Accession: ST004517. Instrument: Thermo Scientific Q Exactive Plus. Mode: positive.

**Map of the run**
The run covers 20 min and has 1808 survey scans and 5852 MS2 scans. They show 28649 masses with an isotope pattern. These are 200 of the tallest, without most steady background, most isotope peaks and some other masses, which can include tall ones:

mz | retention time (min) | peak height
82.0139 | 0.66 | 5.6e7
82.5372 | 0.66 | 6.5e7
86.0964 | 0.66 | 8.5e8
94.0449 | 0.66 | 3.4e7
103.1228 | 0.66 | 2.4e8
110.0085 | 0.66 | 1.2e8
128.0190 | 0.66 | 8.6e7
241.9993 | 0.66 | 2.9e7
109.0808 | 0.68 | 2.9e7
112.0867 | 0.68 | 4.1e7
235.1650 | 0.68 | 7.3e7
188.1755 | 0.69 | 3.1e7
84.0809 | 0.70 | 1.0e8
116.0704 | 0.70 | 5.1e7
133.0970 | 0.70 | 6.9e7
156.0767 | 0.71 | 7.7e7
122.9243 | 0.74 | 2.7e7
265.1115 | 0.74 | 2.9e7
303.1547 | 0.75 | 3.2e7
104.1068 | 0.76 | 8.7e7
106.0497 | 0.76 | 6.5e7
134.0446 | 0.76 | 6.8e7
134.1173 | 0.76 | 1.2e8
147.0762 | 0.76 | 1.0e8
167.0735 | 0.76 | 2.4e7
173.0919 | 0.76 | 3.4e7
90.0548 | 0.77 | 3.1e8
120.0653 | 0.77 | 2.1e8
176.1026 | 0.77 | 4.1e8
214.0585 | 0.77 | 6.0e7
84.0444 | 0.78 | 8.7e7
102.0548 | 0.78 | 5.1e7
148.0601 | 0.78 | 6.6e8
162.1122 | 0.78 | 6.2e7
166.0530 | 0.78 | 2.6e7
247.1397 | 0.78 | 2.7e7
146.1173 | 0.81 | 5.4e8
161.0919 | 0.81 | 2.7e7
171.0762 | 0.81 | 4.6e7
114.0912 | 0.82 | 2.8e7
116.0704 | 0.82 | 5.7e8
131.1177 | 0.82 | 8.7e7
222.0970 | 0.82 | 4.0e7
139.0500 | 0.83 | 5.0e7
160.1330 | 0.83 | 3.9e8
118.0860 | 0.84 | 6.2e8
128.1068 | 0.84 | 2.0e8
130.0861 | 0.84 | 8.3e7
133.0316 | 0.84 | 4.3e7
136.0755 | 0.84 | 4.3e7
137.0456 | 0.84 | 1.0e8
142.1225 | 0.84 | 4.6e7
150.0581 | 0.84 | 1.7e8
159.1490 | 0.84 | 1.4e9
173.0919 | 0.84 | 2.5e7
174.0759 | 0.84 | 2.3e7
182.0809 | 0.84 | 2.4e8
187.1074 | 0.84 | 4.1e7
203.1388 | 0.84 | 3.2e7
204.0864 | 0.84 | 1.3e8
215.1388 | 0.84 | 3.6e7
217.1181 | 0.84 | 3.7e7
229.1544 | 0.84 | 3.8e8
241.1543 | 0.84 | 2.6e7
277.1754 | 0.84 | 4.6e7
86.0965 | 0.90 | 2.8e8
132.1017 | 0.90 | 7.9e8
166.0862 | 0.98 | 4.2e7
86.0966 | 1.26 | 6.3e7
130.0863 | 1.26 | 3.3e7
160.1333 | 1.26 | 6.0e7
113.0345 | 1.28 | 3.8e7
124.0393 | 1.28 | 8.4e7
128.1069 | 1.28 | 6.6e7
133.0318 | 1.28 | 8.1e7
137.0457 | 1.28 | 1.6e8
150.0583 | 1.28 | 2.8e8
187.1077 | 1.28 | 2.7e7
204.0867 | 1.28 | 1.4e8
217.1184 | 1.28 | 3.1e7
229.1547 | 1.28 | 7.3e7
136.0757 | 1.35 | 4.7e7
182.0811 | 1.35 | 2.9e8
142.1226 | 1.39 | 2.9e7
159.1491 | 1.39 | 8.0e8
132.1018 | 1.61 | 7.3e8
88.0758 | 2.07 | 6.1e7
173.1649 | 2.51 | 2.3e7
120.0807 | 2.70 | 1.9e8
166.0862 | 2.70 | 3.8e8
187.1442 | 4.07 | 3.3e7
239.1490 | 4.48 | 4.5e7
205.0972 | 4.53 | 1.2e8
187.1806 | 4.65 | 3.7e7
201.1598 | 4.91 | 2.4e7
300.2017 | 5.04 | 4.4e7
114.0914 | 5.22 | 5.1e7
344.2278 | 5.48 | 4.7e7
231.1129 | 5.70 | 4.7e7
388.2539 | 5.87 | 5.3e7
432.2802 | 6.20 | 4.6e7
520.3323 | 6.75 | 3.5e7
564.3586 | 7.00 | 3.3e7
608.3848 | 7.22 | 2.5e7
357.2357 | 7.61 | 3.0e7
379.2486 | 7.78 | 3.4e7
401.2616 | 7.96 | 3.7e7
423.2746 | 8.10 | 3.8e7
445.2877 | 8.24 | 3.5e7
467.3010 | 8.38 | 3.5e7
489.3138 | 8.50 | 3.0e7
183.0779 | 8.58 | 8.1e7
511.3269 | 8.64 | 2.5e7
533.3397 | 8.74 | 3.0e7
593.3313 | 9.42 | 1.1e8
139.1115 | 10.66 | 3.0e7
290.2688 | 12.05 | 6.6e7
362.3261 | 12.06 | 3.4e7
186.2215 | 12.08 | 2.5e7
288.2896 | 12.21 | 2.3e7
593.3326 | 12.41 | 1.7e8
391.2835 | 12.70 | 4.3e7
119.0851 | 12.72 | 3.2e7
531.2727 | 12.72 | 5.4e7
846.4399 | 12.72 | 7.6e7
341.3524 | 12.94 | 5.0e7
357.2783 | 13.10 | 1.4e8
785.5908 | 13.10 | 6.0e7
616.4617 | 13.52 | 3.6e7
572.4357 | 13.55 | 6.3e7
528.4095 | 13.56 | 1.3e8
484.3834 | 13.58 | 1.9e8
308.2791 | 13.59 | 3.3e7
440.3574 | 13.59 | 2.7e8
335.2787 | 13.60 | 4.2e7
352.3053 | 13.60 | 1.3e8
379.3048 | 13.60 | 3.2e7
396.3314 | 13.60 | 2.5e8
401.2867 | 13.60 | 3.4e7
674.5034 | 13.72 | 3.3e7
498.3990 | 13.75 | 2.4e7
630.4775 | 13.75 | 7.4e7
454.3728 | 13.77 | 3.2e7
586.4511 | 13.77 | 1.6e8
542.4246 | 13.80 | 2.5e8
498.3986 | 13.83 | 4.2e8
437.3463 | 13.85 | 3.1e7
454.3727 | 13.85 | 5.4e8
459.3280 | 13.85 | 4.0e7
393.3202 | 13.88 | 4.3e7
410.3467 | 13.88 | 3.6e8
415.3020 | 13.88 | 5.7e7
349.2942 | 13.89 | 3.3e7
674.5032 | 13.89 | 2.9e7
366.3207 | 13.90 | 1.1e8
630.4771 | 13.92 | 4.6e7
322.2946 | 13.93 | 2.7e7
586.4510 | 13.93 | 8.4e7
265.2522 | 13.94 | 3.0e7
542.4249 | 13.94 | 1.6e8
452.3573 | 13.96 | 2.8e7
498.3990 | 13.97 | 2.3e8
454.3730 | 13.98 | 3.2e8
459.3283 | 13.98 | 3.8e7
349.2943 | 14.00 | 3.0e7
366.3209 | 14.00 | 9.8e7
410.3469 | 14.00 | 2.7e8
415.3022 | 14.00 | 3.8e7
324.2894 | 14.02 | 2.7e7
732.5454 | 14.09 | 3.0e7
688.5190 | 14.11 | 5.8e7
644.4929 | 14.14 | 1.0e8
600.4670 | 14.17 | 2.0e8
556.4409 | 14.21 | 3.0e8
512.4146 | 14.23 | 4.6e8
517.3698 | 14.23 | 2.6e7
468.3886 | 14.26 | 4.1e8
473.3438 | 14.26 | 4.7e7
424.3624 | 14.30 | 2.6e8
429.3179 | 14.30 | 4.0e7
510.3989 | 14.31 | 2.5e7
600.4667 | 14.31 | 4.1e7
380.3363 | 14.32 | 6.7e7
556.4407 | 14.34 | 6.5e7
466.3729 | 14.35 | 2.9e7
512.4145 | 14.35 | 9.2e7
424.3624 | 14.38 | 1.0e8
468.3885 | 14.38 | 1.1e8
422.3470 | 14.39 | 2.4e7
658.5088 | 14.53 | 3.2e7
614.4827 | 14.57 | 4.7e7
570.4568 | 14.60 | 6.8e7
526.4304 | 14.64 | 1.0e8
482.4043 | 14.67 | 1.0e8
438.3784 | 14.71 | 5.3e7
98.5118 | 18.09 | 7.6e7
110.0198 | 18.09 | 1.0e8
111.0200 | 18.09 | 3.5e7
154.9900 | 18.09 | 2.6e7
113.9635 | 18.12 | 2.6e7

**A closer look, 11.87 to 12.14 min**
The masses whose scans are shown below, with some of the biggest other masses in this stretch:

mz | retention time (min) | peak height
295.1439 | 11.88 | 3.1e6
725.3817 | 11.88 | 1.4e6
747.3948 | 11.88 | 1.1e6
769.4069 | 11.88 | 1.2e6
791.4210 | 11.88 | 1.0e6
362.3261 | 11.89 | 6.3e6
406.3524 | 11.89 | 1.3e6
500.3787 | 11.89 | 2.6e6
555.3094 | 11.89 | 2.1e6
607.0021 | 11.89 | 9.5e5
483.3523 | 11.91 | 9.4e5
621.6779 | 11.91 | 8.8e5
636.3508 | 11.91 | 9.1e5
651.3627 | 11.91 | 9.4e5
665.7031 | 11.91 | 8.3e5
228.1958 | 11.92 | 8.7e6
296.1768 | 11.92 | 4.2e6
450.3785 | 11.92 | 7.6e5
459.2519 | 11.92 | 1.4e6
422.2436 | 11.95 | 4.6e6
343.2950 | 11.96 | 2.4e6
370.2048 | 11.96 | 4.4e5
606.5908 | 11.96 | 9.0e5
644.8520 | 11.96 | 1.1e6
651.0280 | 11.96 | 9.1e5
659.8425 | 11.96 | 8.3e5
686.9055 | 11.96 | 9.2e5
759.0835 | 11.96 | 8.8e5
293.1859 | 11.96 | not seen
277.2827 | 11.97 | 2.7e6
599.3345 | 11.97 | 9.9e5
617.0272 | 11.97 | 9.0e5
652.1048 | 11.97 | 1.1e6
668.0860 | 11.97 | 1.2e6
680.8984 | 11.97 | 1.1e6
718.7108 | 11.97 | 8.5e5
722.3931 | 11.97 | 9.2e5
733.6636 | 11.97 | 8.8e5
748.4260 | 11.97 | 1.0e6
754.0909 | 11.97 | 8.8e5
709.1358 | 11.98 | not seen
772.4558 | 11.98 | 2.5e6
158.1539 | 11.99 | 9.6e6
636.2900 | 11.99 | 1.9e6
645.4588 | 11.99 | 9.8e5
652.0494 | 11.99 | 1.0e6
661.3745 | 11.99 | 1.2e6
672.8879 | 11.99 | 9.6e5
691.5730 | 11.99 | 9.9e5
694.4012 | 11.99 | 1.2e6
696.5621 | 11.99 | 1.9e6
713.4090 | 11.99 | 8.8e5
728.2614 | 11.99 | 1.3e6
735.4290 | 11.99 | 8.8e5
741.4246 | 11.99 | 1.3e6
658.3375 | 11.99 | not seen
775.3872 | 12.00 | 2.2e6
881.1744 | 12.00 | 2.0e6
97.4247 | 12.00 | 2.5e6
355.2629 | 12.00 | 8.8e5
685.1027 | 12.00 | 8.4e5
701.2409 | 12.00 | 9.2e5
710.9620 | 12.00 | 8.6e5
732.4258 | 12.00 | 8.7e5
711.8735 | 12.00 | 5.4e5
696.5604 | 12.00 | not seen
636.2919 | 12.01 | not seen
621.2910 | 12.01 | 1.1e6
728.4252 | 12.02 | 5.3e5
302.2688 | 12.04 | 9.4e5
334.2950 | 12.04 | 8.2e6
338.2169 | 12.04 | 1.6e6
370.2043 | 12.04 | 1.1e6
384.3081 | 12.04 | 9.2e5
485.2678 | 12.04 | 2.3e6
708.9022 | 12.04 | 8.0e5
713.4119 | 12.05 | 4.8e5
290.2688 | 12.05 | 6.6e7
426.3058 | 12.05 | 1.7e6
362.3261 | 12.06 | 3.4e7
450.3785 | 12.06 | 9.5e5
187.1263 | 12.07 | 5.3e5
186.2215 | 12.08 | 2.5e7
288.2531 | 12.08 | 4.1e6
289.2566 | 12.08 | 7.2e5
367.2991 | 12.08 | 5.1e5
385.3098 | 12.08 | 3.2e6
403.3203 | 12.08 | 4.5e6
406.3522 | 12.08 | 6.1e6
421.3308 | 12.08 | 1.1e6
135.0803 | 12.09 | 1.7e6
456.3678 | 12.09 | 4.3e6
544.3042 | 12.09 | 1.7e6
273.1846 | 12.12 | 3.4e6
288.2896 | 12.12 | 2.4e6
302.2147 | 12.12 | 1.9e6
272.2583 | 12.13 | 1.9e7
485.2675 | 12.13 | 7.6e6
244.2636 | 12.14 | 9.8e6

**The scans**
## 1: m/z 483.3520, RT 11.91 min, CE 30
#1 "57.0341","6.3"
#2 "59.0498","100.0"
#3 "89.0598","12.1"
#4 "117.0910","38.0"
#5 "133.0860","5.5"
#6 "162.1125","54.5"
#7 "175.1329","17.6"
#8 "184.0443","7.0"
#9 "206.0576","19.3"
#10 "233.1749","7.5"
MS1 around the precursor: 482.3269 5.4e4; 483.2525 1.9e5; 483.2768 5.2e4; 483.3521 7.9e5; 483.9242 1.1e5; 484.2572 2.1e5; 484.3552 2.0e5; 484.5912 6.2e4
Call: [M+H]+ of C24H50O9; probably PPG (8), CC(O)COC(C)COC(C)COC(C)COC(C)COC(C)COC(C)COC(C)CO or a near isomer. (p = 0.86).
Structure candidates for C24H50O9 [M+H]+, most likely first: PPG (8), CC(O)COC(C)COC(C)COC(C)COC(C)COC(C)COC(C)COC(C)CO (46%) | none of these (54%)
Fragment ions: 57.0341 C3H5O+ | 59.0498 C3H7O+ | 89.0598 C4H9O2+ | 117.0910 C6H13O2+ | 133.0860 C6H13O3+ | 175.1329 C9H19O3+ | 233.1749 C12H25O4+

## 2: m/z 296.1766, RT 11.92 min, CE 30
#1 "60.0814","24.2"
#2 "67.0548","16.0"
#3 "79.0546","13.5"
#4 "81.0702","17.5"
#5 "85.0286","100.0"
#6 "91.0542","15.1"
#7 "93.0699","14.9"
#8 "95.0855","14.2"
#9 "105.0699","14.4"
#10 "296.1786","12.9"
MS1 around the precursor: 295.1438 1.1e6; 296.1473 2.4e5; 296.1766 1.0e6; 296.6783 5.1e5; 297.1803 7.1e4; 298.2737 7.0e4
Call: Reads as multiply charged ion. This ion alone may not settle the call. (p = 0.90)

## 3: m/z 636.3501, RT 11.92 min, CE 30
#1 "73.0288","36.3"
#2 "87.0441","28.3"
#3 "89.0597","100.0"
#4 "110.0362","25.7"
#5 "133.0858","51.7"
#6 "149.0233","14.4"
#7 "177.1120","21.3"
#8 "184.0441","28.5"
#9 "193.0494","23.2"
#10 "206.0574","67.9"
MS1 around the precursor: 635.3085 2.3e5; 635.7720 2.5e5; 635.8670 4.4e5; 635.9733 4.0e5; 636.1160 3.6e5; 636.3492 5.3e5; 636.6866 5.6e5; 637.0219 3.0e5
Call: Fragments with one fitting formula: 133.0858 C6H13O3+, 89.0597 C4H9O2+, 87.0441 C4H7O2+, 73.0288 C3H5O2+. Often a marker: 133.0858 (polyethylene glycol unit), 89.0597 (polyethylene glycol unit); isomers are possible. Candidate ion formulas, none certain: C35H51NNaO8+, score 0.11. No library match. The spectrum may be mixed.

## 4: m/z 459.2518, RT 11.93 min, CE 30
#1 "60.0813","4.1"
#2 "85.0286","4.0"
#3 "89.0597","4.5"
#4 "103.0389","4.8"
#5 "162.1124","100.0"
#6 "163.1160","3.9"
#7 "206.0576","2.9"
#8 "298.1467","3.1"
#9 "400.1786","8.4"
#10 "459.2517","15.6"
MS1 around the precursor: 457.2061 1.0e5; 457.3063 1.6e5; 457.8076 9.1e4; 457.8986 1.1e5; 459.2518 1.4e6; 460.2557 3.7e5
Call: Candidate ion formulas, none certain: C22H39N2O6S+, score 0.83. Top candidate: [M+H]+ of C22H38N2O6S. Under C22H39N2O6S+: assigned product ions: 400.1786 C19H30NO6S+, 162.1124 C7H16NO3+, 103.0389 C4H7O3+, 85.0286 C4H5O2+, 60.0813 C3H10N+. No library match.

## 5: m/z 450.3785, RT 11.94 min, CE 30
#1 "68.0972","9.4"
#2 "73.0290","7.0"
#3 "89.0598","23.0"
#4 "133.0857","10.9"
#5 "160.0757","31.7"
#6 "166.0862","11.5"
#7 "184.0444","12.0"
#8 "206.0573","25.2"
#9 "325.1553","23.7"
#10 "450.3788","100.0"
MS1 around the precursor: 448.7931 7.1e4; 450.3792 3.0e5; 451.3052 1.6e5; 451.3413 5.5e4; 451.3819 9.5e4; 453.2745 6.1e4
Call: Ion formula probably C24H52NO6+. This scan alone may not settle the call.

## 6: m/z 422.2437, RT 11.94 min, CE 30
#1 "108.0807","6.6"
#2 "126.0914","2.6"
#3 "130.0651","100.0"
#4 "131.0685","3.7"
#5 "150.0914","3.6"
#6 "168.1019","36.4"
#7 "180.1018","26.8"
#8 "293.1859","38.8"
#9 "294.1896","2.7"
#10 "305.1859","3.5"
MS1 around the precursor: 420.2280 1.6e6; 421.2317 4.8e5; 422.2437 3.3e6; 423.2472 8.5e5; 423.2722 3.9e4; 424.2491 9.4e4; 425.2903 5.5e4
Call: Likely formula C25H31N3O3 ([M+H]+, ion C25H32N3O3+). (p = 0.90).
Fragment ions: 108.0807 C7H10N+ | 130.0651 C9H8N+ | 168.1019 C9H14NO2+ | 180.1018 C10H14NO2+ | 293.1859 C16H25N2O3+ (C9H7N lost)

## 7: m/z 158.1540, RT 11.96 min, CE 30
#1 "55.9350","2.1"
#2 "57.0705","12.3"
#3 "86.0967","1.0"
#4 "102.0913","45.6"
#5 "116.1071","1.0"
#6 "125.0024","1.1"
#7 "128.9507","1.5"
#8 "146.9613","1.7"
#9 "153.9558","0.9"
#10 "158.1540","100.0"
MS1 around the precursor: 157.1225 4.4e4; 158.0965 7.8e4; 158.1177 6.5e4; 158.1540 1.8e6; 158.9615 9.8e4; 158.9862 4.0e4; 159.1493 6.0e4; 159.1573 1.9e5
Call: Likely formula C9H19NO ([M+H]+, ion C9H20NO+). (p = 0.96).
Fragment ions: 57.0705 C4H9+ (C5H11NO lost) | 102.0913 C5H12NO+ (C4H8 lost) | 158.1540 C9H20NO+ precursor

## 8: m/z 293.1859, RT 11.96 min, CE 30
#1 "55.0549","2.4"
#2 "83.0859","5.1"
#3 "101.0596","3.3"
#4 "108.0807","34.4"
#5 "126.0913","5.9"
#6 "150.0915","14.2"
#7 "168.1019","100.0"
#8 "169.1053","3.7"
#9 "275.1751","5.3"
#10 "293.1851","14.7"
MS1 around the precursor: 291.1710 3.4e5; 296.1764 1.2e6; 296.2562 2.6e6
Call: The ion is C16H25N2O3+. (p = 0.98).
Fragment ions: 83.0859 C6H11+ | 108.0807 C7H10N+ (C9H15NO3 lost) | 126.0913 C7H12NO+ (C9H13NO2 lost) | 150.0915 C9H12NO+ (C7H13NO2 lost) | 168.1019 C9H14NO2+ (C7H11NO lost) | 275.1751 C16H23N2O2+ (H2O lost) | 293.1851 C16H25N2O3+ precursor

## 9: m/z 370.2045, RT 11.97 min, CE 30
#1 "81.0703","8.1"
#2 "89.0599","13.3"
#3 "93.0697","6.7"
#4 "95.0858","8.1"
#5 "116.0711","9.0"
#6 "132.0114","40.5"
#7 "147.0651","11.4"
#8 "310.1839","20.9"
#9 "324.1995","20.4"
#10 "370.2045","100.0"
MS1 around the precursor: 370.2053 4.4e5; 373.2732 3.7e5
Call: Likely formula C19H31NO4S ([M+H]+, ion C19H32NO4S+). This scan alone may not settle the call. (p = 0.85).
Structure candidates for C19H31NO4S [M+H]+, most likely first: CCCCCCCC=CC=CC=CC(CC(=O)O)SCC(N)C(=O)O (in silico) (13%) | none of these (87%)
Fragment ions: 81.0703 C6H9+ | 93.0697 C7H9+ | 95.0858 C7H11+ | 116.0711 C5H10NO2+ | 132.0114 C4H6NO2S+ | 147.0651 C6H11O4+ | 310.1839 C17H28NO2S+ (C2H4O2 lost) | 324.1995 C18H30NO2S+ (CH2O2 lost) | 370.2045 C19H32NO4S+ precursor

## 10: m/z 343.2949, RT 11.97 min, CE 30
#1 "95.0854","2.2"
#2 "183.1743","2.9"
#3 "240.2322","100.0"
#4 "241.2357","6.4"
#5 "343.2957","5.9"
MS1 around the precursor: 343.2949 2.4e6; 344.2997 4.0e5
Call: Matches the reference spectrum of Lauramidopropyl betaine. Formula C19H39N2O3, ion [M]+, structure C(=O)(O)C[N+](C)(C)CCCNC(=O)CCCCCCCCCCC. Chain isomers are possible.
Fragment ions: 95.0854 C7H11+ | 240.2322 C15H30NO+ (C4H9NO2 lost) | 343.2957 C19H39N2O3+ precursor

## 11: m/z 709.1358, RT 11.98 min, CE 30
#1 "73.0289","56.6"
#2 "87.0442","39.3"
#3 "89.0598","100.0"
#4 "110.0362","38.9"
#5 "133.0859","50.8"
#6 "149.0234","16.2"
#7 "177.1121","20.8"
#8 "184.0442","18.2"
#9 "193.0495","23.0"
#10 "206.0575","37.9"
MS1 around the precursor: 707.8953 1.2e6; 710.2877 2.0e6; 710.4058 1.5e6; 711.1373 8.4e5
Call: Fragments with one fitting formula: 133.0859 C6H13O3+, 89.0598 C4H9O2+, 87.0442 C4H7O2+, 73.0289 C3H5O2+. Often a marker: 133.0859 (polyethylene glycol unit), 89.0598 (polyethylene glycol unit); isomers are possible. No formula scored well. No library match.

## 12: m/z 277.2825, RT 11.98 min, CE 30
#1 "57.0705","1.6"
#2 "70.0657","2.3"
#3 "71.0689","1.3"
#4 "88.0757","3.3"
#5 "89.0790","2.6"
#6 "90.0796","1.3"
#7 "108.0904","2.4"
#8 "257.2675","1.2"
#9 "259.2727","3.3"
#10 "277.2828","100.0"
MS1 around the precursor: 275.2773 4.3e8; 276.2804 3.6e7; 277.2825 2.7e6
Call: Neutral losses: H2O to 259.2727. Fragments with one fitting formula: 70.0657 C4H8N+, 57.0705 C4H9+. Often a marker: 70.0657 (proline immonium); isomers are possible. No formula scored well. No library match.

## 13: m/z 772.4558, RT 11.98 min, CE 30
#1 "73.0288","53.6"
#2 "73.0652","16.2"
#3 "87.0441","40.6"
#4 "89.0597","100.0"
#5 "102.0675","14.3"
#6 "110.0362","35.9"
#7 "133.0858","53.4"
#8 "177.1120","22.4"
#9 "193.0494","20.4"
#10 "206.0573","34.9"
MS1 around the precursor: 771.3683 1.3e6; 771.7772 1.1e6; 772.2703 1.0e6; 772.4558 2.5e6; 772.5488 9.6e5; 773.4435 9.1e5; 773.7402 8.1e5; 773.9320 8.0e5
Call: Fragments with one fitting formula: 133.0858 C6H13O3+, 89.0597 C4H9O2+, 87.0441 C4H7O2+, 73.0652 C4H9O+, 73.0288 C3H5O2+. Often a marker: 133.0858 (polyethylene glycol unit), 89.0597 (polyethylene glycol unit); isomers are possible. No formula scored well. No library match. The spectrum may be mixed.

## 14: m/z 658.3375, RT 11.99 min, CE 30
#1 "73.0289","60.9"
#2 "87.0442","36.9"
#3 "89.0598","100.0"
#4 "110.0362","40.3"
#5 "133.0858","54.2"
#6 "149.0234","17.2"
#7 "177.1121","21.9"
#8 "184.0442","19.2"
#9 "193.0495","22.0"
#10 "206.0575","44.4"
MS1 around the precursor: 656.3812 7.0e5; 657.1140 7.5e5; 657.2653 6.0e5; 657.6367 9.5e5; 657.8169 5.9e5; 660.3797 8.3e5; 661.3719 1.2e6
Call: Fragments with one fitting formula: 133.0858 C6H13O3+, 89.0598 C4H9O2+, 87.0442 C4H7O2+, 73.0289 C3H5O2+. Often a marker: 133.0858 (polyethylene glycol unit), 89.0598 (polyethylene glycol unit); isomers are possible. Candidate ion formulas, none certain: C39H48NO8+, score 0.28. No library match.

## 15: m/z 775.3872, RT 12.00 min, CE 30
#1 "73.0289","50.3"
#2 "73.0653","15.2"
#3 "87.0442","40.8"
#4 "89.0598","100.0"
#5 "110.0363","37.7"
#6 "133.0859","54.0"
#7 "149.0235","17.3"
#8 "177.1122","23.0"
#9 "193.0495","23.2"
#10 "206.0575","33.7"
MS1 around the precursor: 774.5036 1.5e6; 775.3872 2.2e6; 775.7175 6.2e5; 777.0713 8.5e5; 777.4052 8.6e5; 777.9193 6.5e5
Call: Fragments with one fitting formula: 133.0859 C6H13O3+, 89.0598 C4H9O2+, 87.0442 C4H7O2+, 73.0653 C4H9O+, 73.0289 C3H5O2+. Often a marker: 133.0859 (polyethylene glycol unit), 89.0598 (polyethylene glycol unit); isomers are possible. No formula scored well. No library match.

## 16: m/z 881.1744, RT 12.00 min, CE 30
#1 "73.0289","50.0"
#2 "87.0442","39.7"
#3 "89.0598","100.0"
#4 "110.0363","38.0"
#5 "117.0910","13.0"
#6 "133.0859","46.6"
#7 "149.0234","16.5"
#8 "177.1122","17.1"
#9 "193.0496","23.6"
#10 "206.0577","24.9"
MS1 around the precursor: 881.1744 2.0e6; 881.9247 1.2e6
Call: Fragments with one fitting formula: 133.0859 C6H13O3+, 117.0910 C6H13O2+, 89.0598 C4H9O2+, 87.0442 C4H7O2+, 73.0289 C3H5O2+. Often a marker: 133.0859 (polyethylene glycol unit), 89.0598 (polyethylene glycol unit); isomers are possible. No formula scored well. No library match.

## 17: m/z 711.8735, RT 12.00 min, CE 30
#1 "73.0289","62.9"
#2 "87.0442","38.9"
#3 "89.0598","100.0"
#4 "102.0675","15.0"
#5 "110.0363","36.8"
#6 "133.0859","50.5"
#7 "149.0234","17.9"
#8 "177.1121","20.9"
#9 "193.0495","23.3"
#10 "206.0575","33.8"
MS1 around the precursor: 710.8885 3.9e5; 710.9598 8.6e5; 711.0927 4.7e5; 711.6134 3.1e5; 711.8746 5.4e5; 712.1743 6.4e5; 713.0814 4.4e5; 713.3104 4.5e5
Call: Fragments with one fitting formula: 133.0859 C6H13O3+, 89.0598 C4H9O2+, 87.0442 C4H7O2+, 73.0289 C3H5O2+. Often a marker: 133.0859 (polyethylene glycol unit), 89.0598 (polyethylene glycol unit); isomers are possible. No formula scored well. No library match. The spectrum may be mixed.

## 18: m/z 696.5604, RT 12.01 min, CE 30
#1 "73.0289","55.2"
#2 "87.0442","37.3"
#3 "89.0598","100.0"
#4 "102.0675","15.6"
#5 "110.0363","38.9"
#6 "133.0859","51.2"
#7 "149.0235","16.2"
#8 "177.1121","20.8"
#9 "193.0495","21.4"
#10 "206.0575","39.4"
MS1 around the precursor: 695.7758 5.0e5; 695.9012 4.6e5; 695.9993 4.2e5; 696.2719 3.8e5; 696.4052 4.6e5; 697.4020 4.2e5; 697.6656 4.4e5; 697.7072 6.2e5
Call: Fragments with one fitting formula: 133.0859 C6H13O3+, 89.0598 C4H9O2+, 87.0442 C4H7O2+, 73.0289 C3H5O2+. Often a marker: 133.0859 (polyethylene glycol unit), 89.0598 (polyethylene glycol unit); isomers are possible. Candidate ion formulas, none certain: C37H78NO10+, score 0.49. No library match.

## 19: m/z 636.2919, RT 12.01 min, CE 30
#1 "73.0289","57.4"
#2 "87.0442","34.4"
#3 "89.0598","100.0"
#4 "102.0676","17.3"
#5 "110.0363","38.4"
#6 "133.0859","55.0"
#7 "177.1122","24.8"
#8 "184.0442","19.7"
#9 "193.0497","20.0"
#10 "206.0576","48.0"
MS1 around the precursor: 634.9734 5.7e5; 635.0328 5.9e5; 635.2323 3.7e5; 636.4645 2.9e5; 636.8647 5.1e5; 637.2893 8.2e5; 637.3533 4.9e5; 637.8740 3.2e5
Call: Fragments with one fitting formula: 133.0859 C6H13O3+, 89.0598 C4H9O2+, 87.0442 C4H7O2+, 73.0289 C3H5O2+. Often a marker: 133.0859 (polyethylene glycol unit), 89.0598 (polyethylene glycol unit); isomers are possible. No formula scored well. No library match.

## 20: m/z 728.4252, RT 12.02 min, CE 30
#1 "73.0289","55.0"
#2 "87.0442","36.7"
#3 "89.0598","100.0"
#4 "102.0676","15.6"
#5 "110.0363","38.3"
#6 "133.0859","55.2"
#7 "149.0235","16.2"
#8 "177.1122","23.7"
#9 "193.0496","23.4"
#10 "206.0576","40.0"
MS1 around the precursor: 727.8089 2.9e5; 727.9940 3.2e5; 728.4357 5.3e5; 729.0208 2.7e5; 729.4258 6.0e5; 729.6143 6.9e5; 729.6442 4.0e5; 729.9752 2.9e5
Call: Fragments with one fitting formula: 133.0859 C6H13O3+, 89.0598 C4H9O2+, 87.0442 C4H7O2+, 73.0289 C3H5O2+. Often a marker: 133.0859 (polyethylene glycol unit), 89.0598 (polyethylene glycol unit); isomers are possible. No formula scored well. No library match.

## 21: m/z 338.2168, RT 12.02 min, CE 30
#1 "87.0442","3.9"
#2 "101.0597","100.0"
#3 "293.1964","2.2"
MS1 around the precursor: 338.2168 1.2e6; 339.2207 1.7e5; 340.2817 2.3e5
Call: Formula C15H28O7 ([M+NH4]+), rings plus double bonds: 2. No structure assigned.
Fragment ions: 101.0597 C5H9O2+

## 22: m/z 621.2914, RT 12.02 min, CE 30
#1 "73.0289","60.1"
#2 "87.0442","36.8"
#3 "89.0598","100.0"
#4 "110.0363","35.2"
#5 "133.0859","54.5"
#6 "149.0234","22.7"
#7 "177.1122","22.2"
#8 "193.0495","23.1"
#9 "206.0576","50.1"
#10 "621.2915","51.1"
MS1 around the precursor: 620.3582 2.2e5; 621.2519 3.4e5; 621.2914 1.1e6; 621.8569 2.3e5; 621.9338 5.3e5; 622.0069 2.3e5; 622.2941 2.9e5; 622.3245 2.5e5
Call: Fragments with one fitting formula: 133.0859 C6H13O3+, 89.0598 C4H9O2+, 87.0442 C4H7O2+, 73.0289 C3H5O2+. Often a marker: 133.0859 (polyethylene glycol unit), 89.0598 (polyethylene glycol unit); isomers are possible. Candidate ion formulas, none certain: C33H41N4O8+, score 0.18. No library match. The spectrum may be mixed.

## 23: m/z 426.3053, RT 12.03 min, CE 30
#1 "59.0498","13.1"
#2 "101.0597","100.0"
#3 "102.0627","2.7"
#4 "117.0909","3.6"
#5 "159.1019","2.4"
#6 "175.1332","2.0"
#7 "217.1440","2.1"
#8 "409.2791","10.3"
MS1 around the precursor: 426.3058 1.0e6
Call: Likely formula C20H40O8 ([M+NH4]+, ion C20H44NO8+). (p = 0.92). Class: Carboxylic acids and derivatives.
Structure candidates for C20H40O8 [M+NH4]+, most likely first: CC(=O)OCC(C)OCC(C)OCC(C)OCC(C)OCC(C)OCC(C)O (in silico) (11%) | CC(=O)OC(C)COC(C)COC(C)COC(C)COC(C)COC(C)CO (in silico) (3%) | none of these (86%)
Fragment ions: 59.0498 C3H7O+ | 101.0597 C5H9O2+ | 409.2791 C20H41O8+ (NH3 lost)

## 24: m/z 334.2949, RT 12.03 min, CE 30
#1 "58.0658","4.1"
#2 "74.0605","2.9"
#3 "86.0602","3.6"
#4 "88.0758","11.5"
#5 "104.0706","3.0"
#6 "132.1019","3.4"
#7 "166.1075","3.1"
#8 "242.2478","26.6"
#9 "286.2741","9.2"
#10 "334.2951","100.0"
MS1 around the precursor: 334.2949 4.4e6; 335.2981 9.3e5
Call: The ion is C18H40NO4+. (p = 0.99). Class: Organonitrogen compounds.
Fragment ions: 58.0658 C3H8N+ | 74.0605 C3H8NO+ | 86.0602 C4H8NO+ | 88.0758 C4H10NO+ | 104.0706 C4H10NO2+ | 132.1019 C6H14NO2+ | 166.1075 C6H16NO4+ (C12H24 lost) | 242.2478 C15H32NO+ (C3H8O3 lost) | 286.2741 C17H36NO2+ (CH4O2 lost) | 334.2951 C18H40NO4+ precursor

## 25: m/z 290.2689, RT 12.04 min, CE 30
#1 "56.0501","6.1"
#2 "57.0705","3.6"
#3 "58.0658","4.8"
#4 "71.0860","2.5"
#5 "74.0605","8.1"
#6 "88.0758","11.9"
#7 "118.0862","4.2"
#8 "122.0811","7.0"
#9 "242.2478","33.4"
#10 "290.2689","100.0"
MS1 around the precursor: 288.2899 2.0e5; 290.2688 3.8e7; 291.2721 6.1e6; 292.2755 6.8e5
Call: The ion is C16H36NO3+. (p = 0.99).
Fragment ions: 56.0501 C3H6N+ | 57.0705 C4H9+ | 58.0658 C3H8N+ | 71.0860 C5H11+ | 74.0605 C3H8NO+ | 88.0758 C4H10NO+ | 118.0862 C5H12NO2+ (C11H24O lost) | 122.0811 C4H12NO3+ (C12H24 lost) | 242.2478 C15H32NO+ (CH4O2 lost) | 290.2689 C16H36NO3+ precursor

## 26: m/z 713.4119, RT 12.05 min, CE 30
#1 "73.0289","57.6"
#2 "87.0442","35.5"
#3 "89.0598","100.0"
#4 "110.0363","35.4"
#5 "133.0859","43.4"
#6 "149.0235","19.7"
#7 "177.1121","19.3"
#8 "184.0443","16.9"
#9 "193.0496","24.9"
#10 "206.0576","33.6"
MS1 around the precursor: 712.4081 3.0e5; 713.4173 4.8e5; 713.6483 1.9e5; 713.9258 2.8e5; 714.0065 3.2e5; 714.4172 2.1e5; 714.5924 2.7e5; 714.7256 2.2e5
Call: Fragments with one fitting formula: 133.0859 C6H13O3+, 89.0598 C4H9O2+, 87.0442 C4H7O2+, 73.0289 C3H5O2+. Often a marker: 133.0859 (polyethylene glycol unit), 89.0598 (polyethylene glycol unit); isomers are possible. Candidate ion formulas, none certain: C37H61O13+, score 0.16. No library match. The spectrum may be mixed.

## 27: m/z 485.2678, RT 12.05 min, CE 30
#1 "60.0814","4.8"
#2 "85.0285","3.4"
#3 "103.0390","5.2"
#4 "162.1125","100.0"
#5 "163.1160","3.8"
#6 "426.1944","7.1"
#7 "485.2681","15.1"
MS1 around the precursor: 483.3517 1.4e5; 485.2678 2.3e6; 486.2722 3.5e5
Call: Fragments with one fitting formula: 162.1125 C7H16NO3+, 103.0390 C4H7O3+. Candidate ion formulas, none certain: C24H41N2O6S+, score 0.40. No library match.

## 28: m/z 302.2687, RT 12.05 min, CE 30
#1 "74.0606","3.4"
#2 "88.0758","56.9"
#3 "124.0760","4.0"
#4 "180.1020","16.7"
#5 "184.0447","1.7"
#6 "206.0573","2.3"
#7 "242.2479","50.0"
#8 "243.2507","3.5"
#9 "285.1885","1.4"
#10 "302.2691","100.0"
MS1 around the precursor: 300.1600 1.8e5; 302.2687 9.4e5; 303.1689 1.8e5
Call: Likely formula C17H35NO3 ([M+H]+, ion C17H36NO3+). (p = 0.86).
Structure candidates for C17H35NO3 [M+H]+, most likely first: 3-[dodecyl(2-hydroxyethyl)amino]propanoic acid, CCCCCCCCCCCCN(CCO)CCC(=O)O (42%) | none of these (58%)
Fragment ions: 74.0606 C3H8NO+ | 88.0758 C4H10NO+ | 124.0760 C7H10NO+ | 242.2479 C15H32NO+ (C2H4O2 lost) | 302.2691 C17H36NO3+ precursor

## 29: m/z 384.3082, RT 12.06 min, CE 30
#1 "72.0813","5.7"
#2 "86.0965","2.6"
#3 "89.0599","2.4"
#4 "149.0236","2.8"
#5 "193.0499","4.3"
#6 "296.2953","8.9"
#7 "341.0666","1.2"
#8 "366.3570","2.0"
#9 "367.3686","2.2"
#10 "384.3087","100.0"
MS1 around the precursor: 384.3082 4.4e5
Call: Likely formula C20H43NO4 ([M+Na]+, ion C20H43NNaO4+). This ion alone may not settle the call. (p = 0.91).
Fragment ions: 72.0813 C4H10N+ | 86.0965 C5H12N+ | 296.2953 C19H38NO+ | 384.3087 C20H43NNaO4+ precursor

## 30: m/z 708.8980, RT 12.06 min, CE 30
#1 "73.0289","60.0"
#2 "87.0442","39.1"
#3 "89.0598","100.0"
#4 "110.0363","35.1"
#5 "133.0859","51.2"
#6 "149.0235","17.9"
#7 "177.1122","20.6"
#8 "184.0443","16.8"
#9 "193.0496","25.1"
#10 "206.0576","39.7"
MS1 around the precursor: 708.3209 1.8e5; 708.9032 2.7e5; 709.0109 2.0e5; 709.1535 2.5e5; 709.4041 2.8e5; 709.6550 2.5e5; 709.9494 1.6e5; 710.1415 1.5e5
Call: Fragments with one fitting formula: 133.0859 C6H13O3+, 89.0598 C4H9O2+, 87.0442 C4H7O2+, 73.0289 C3H5O2+. Often a marker: 133.0859 (polyethylene glycol unit), 89.0598 (polyethylene glycol unit); isomers are possible. No formula scored well. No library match. The spectrum may be mixed.

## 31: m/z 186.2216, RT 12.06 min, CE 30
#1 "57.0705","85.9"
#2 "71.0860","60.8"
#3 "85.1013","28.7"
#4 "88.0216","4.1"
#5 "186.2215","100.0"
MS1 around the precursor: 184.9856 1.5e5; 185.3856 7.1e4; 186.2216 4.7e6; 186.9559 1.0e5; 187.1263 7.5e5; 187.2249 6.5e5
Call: The ion is C12H28N+. (p = 1.00).
Fragment ions: 57.0705 C4H9+ (C8H19N lost) | 71.0860 C5H11+ (C7H17N lost) | 85.1013 C6H13+ (C6H15N lost) | 186.2215 C12H28N+ precursor

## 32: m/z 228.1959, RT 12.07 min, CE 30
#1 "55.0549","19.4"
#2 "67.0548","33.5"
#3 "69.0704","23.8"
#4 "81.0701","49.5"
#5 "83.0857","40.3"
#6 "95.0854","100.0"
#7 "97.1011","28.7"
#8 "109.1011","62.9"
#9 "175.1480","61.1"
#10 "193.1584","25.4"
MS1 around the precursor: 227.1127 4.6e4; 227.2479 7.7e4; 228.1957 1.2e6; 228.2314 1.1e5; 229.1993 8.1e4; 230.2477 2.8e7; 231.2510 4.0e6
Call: The ion is C13H26NO2+. (p = 1.00).
Fragment ions: 55.0549 C4H7+ (C9H19NO2 lost) | 67.0548 C5H7+ (C8H19NO2 lost) | 69.0704 C5H9+ (C8H17NO2 lost) | 81.0701 C6H9+ (C7H17NO2 lost) | 83.0857 C6H11+ (C7H15NO2 lost) | 95.0854 C7H11+ (C6H15NO2 lost) | 97.1011 C7H13+ (C6H13NO2 lost) | 109.1011 C8H13+ (C5H13NO2 lost) | 175.1480 C13H19+ (2 H2O + NH3 lost) | 193.1584 C13H21O+ (H2O + NH3 lost)

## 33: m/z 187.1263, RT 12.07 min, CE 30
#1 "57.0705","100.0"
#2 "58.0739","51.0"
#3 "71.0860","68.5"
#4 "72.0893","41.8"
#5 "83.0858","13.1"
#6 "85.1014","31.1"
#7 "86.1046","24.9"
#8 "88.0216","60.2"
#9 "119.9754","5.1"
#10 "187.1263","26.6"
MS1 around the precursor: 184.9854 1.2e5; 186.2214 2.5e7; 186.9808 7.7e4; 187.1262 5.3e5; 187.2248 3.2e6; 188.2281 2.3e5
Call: Tentatively 3-cyclohexyl-1,1-dimethylthiourea, CN(C)C(=S)NC1CCCCC1 (C9H18N2S, [M+H]+). This scan alone may not settle the call. (p = 0.69) The spectrum may be mixed.
Structure candidates for C9H18N2S [M+H]+, most likely first: 3-cyclohexyl-1,1-dimethylthiourea, CN(C)C(=S)NC1CCCCC1 (69%) | none of these (31%)
Fragment ions: 57.0705 C4H9+ (C5H10N2S lost) | 71.0860 C5H11+ (C4H8N2S lost) | 83.0858 C6H11+ (C3H8N2S lost) | 85.1014 C6H13+ (C3H6N2S lost) | 88.0216 C3H6NS+ (C6H13N lost) | 187.1263 C9H19N2S+ precursor

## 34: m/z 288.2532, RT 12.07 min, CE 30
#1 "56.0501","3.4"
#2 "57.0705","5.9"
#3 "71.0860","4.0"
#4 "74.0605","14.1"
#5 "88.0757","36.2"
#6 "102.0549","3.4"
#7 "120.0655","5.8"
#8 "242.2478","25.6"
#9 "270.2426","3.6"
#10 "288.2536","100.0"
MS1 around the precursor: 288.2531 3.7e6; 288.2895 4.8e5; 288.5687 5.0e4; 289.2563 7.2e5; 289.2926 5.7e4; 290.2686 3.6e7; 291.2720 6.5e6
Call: Likely formula C16H33NO3 ([M+H]+, ion C16H34NO3+). (p = 0.96).
Structure candidates for C16H33NO3 [M+H]+, most likely first: 2-[dodecyl(2-hydroxyethyl)amino]acetic acid, CCCCCCCCCCCCN(CCO)CC(=O)O (25%) | none of these (75%)
Fragment ions: 56.0501 C3H6N+ | 57.0705 C4H9+ | 71.0860 C5H11+ | 74.0605 C3H8NO+ | 88.0757 C4H10NO+ | 102.0549 C4H8NO2+ (C12H26O lost) | 120.0655 C4H10NO3+ (C12H24 lost) | 242.2478 C15H32NO+ (CH2O2 lost) | 270.2426 C16H32NO2+ (H2O lost) | 288.2536 C16H34NO3+ precursor

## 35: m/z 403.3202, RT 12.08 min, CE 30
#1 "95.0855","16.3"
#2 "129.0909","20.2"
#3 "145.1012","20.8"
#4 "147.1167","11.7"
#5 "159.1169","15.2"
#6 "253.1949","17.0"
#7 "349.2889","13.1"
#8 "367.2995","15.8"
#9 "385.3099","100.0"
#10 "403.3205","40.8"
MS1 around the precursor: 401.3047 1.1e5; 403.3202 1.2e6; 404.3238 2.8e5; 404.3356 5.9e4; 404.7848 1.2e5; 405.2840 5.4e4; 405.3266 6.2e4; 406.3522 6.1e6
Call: The ion is C26H43O3+. (p = 1.00).
Fragment ions: 95.0855 C7H11+ | 129.0909 C7H13O2+ | 145.1012 C11H13+ | 147.1167 C11H15+ | 159.1169 C12H15+ | 349.2889 C26H37+ (3 H2O lost) | 367.2995 C26H39O+ (2 H2O lost) | 385.3099 C26H41O2+ (H2O lost) | 403.3205 C26H43O3+ precursor

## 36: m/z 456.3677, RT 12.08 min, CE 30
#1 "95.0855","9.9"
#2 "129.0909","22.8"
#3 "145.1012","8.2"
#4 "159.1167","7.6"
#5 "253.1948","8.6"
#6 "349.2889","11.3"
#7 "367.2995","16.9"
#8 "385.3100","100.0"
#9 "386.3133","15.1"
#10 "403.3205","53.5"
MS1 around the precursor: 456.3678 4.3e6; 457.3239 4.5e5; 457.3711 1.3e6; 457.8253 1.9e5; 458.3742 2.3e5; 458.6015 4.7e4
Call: Tentatively CC(O)C(O)CCC(C)C1CCC2C3C(O)CC4CC(O)CCC4(C)C3CC(O)C12C or a related isomer (C26H46O5, [M+NH4]+). (p = 0.52).
Structure candidates for C26H46O5 [M+NH4]+, most likely first: CC(O)C(O)CCC(C)C1CCC2C3C(O)CC4CC(O)CCC4(C)C3CC(O)C12C (22%) | CC(CCC(O)CCO)C1CCC2C3C(O)CC4CC(O)CCC4(C)C3CC(O)C12C (13%) | none of these (65%)
Fragment ions: 95.0855 C7H11+ | 129.0909 C7H13O2+ | 145.1012 C11H13+ | 159.1167 C12H15+ | 367.2995 C26H39O+ | 385.3100 C26H41O2+ | 403.3205 C26H43O3+ (2 H2O + NH3 lost)

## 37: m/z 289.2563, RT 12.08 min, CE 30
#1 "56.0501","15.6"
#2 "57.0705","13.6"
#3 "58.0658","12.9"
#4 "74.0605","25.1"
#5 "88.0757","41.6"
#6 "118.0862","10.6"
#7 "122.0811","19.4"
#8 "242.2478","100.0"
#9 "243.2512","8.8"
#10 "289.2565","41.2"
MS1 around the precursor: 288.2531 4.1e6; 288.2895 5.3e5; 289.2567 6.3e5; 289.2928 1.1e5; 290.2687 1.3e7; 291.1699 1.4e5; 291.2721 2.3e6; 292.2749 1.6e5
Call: Tentatively CCCCCCCCCCCCCNC(CO)C(=O)O or a related isomer (C16H33NO3, [M+H]+). What was isolated is the M+1 isotope of that ion. (p = 0.67)

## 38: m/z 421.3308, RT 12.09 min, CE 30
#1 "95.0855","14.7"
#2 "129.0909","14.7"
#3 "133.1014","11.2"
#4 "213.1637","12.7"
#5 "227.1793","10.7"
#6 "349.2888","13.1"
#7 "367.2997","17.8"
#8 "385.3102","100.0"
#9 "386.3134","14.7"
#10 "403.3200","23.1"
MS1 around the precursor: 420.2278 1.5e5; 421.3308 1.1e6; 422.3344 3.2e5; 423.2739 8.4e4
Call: Comes out with scan 36, and together they fit one molecule, C26H46O5, as [M+NH4]+ there and [M+H-H2O]+ here. The ion is then C26H45O4+.
Fragment ions: 95.0855 C7H11+ | 129.0909 C7H13O2+ | 133.1014 C10H13+ | 213.1637 C16H21+ | 227.1793 C17H23+ | 349.2888 C26H37+ | 367.2997 C26H39O+ (3 H2O lost) | 385.3102 C26H41O2+ (2 H2O lost) | 403.3200 C26H43O3+ (H2O lost)

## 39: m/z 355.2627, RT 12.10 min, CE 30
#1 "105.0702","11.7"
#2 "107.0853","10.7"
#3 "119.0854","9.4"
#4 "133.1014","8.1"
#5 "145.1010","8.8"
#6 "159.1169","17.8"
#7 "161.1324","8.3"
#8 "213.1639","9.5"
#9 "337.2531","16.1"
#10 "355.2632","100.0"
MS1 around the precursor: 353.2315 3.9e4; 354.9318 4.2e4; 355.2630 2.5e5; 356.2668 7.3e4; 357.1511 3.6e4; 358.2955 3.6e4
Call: The ion is C24H35O2+. (p = 1.00).
Fragment ions: 105.0702 C8H9+ | 107.0853 C8H11+ | 119.0854 C9H11+ | 133.1014 C10H13+ | 145.1010 C11H13+ | 159.1169 C12H15+ (C12H20O2 lost) | 161.1324 C12H17+ (C12H18O2 lost) | 213.1639 C16H21+ (C8H14O2 lost) | 337.2531 C24H33O+ (H2O lost) | 355.2632 C24H35O2+ precursor

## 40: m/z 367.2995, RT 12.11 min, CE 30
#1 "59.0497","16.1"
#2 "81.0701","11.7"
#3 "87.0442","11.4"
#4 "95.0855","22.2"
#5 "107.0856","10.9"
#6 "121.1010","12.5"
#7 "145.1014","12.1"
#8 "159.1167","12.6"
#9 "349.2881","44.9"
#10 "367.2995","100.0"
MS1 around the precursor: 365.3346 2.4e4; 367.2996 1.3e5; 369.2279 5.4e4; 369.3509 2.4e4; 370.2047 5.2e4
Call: Appears at about the same time as scan 36, whose fragments include this mass, so it may be a piece formed before the scan. Without that clue: The ion is C26H39O+. (p = 0.94).
Fragment ions: 59.0497 C3H7O+ | 81.0701 C6H9+ | 95.0855 C7H11+ | 107.0856 C8H11+ | 121.1010 C9H13+ | 145.1014 C11H13+ | 159.1167 C12H15+ | 349.2881 C26H37+ (H2O lost) | 367.2995 C26H39O+ precursor

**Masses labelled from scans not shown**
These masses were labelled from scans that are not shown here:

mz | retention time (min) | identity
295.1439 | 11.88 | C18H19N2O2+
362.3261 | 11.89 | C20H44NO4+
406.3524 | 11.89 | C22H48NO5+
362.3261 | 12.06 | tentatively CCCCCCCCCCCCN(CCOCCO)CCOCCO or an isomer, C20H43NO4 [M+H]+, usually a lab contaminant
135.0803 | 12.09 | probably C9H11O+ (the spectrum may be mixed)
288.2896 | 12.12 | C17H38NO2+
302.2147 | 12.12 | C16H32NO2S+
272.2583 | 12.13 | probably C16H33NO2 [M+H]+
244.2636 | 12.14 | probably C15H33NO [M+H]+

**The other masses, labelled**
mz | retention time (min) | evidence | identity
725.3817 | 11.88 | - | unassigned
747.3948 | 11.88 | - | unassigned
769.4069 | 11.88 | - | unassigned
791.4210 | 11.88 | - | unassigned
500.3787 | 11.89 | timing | probably [M+NH4]+ of the molecule that gives 483.3523 (likely PPG (8) or an isomer), usually a lab contaminant
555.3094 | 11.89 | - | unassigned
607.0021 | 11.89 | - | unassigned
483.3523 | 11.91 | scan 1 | likely PPG (8) or an isomer, C24H50O9 [M+H]+, usually a lab contaminant
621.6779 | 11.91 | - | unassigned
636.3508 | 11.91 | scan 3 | unassigned
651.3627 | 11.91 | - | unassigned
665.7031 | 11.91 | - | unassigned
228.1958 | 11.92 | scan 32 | C13H26NO2+
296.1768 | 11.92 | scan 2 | probably a multiply charged ion
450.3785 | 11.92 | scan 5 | tentatively C24H52NO6+
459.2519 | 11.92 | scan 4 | unassigned
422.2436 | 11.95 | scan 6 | probably C25H31N3O3 [M+H]+
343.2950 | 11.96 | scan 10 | putatively Lauramidopropyl betaine or an isomer, C19H39N2O3 [M]+, usually a lab contaminant
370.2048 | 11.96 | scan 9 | probably C19H31NO4S [M+H]+
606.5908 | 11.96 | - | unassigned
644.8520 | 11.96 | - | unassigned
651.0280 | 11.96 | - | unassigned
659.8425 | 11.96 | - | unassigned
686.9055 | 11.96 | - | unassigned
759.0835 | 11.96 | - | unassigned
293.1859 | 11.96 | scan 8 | C16H25N2O3+ (not in the survey scan, so doubtful)
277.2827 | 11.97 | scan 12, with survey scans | probably an isotope peak of 274.2737
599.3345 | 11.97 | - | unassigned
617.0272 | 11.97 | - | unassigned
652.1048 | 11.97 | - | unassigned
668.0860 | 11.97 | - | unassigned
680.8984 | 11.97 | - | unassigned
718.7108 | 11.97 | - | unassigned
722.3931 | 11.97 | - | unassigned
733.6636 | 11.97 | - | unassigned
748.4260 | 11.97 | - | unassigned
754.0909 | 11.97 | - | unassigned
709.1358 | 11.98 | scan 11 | unassigned
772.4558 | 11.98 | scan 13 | unassigned
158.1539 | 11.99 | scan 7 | probably C9H19NO [M+H]+
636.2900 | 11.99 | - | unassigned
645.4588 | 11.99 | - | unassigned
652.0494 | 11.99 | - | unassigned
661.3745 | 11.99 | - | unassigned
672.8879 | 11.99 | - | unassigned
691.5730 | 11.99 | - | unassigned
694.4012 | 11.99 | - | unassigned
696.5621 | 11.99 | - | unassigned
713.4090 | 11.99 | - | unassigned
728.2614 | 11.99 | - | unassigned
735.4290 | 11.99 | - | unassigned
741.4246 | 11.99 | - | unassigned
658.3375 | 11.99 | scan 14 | unassigned
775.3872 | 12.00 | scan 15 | unassigned
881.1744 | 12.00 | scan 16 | unassigned
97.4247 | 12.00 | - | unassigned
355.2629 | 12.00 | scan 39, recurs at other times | C24H35O2+ (perhaps background, or a peak's tail)
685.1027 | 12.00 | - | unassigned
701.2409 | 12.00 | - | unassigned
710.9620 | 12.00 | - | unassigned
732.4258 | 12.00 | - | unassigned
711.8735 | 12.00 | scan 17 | unassigned
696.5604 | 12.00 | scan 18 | unassigned
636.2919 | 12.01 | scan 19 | unassigned
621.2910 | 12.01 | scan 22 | unassigned
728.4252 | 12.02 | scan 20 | unassigned
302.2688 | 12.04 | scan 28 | probably C17H35NO3 [M+H]+
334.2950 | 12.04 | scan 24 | C18H40NO4+
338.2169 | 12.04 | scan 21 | probably C15H28O7 [M+NH4]+
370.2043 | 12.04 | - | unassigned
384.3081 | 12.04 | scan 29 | probably C20H43NO4 [M+Na]+
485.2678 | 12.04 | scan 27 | unassigned
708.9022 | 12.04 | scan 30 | unassigned
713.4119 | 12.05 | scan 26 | unassigned
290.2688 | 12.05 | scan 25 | C16H36NO3+
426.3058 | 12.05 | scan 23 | probably C20H40O8 [M+NH4]+
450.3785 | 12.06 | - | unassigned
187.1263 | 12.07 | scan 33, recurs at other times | tentatively 3-cyclohexyl-1,1-dimethylthiourea, C9H18N2S [M+H]+ (the spectrum may be mixed) (perhaps background, or a peak's tail)
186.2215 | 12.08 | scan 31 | C12H28N+
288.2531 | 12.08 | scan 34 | probably C16H33NO3 [M+H]+
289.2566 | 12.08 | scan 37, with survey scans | probably an isotope peak of 288.2531
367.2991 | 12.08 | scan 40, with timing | C26H39O+, probably an in-source fragment of the molecule that gives 456.3678 (C26H46O5)
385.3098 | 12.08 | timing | probably an in-source fragment of the molecule that gives 456.3678 (C26H46O5)
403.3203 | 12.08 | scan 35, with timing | probably [M+H-2H2O]+ of the molecule that gives 456.3678 (C26H46O5)
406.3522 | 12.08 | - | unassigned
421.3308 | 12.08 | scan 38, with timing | probably [M+H-H2O]+ of the molecule that gives 456.3678 (C26H46O5)
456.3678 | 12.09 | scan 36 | tentatively CC(O)C(O)CCC(C)C1CCC2C3C(O)CC4CC(O)CCC4(C)C3CC(O)C12C or an isomer, C26H46O5 [M+NH4]+
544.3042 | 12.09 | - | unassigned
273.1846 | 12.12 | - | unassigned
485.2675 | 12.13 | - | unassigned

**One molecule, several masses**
- At 11.91 min, 2 masses probably come from one molecule, likely PPG (8) or an isomer (C24H50O9), usually a lab contaminant: 483.3523 [M+H]+ and 500.3787 [M+NH4]+.
- At 12.09 min, 5 masses probably come from one molecule, tentatively CC(O)C(O)CCC(C)C1CCC2C3C(O)CC4CC(O)CCC4(C)C3CC(O)C12C or an isomer (C26H46O5): 456.3678 [M+NH4]+, 421.3308 [M+H-H2O]+, 403.3203 [M+H-2H2O]+, 367.2991 fragment and 385.3098 fragment.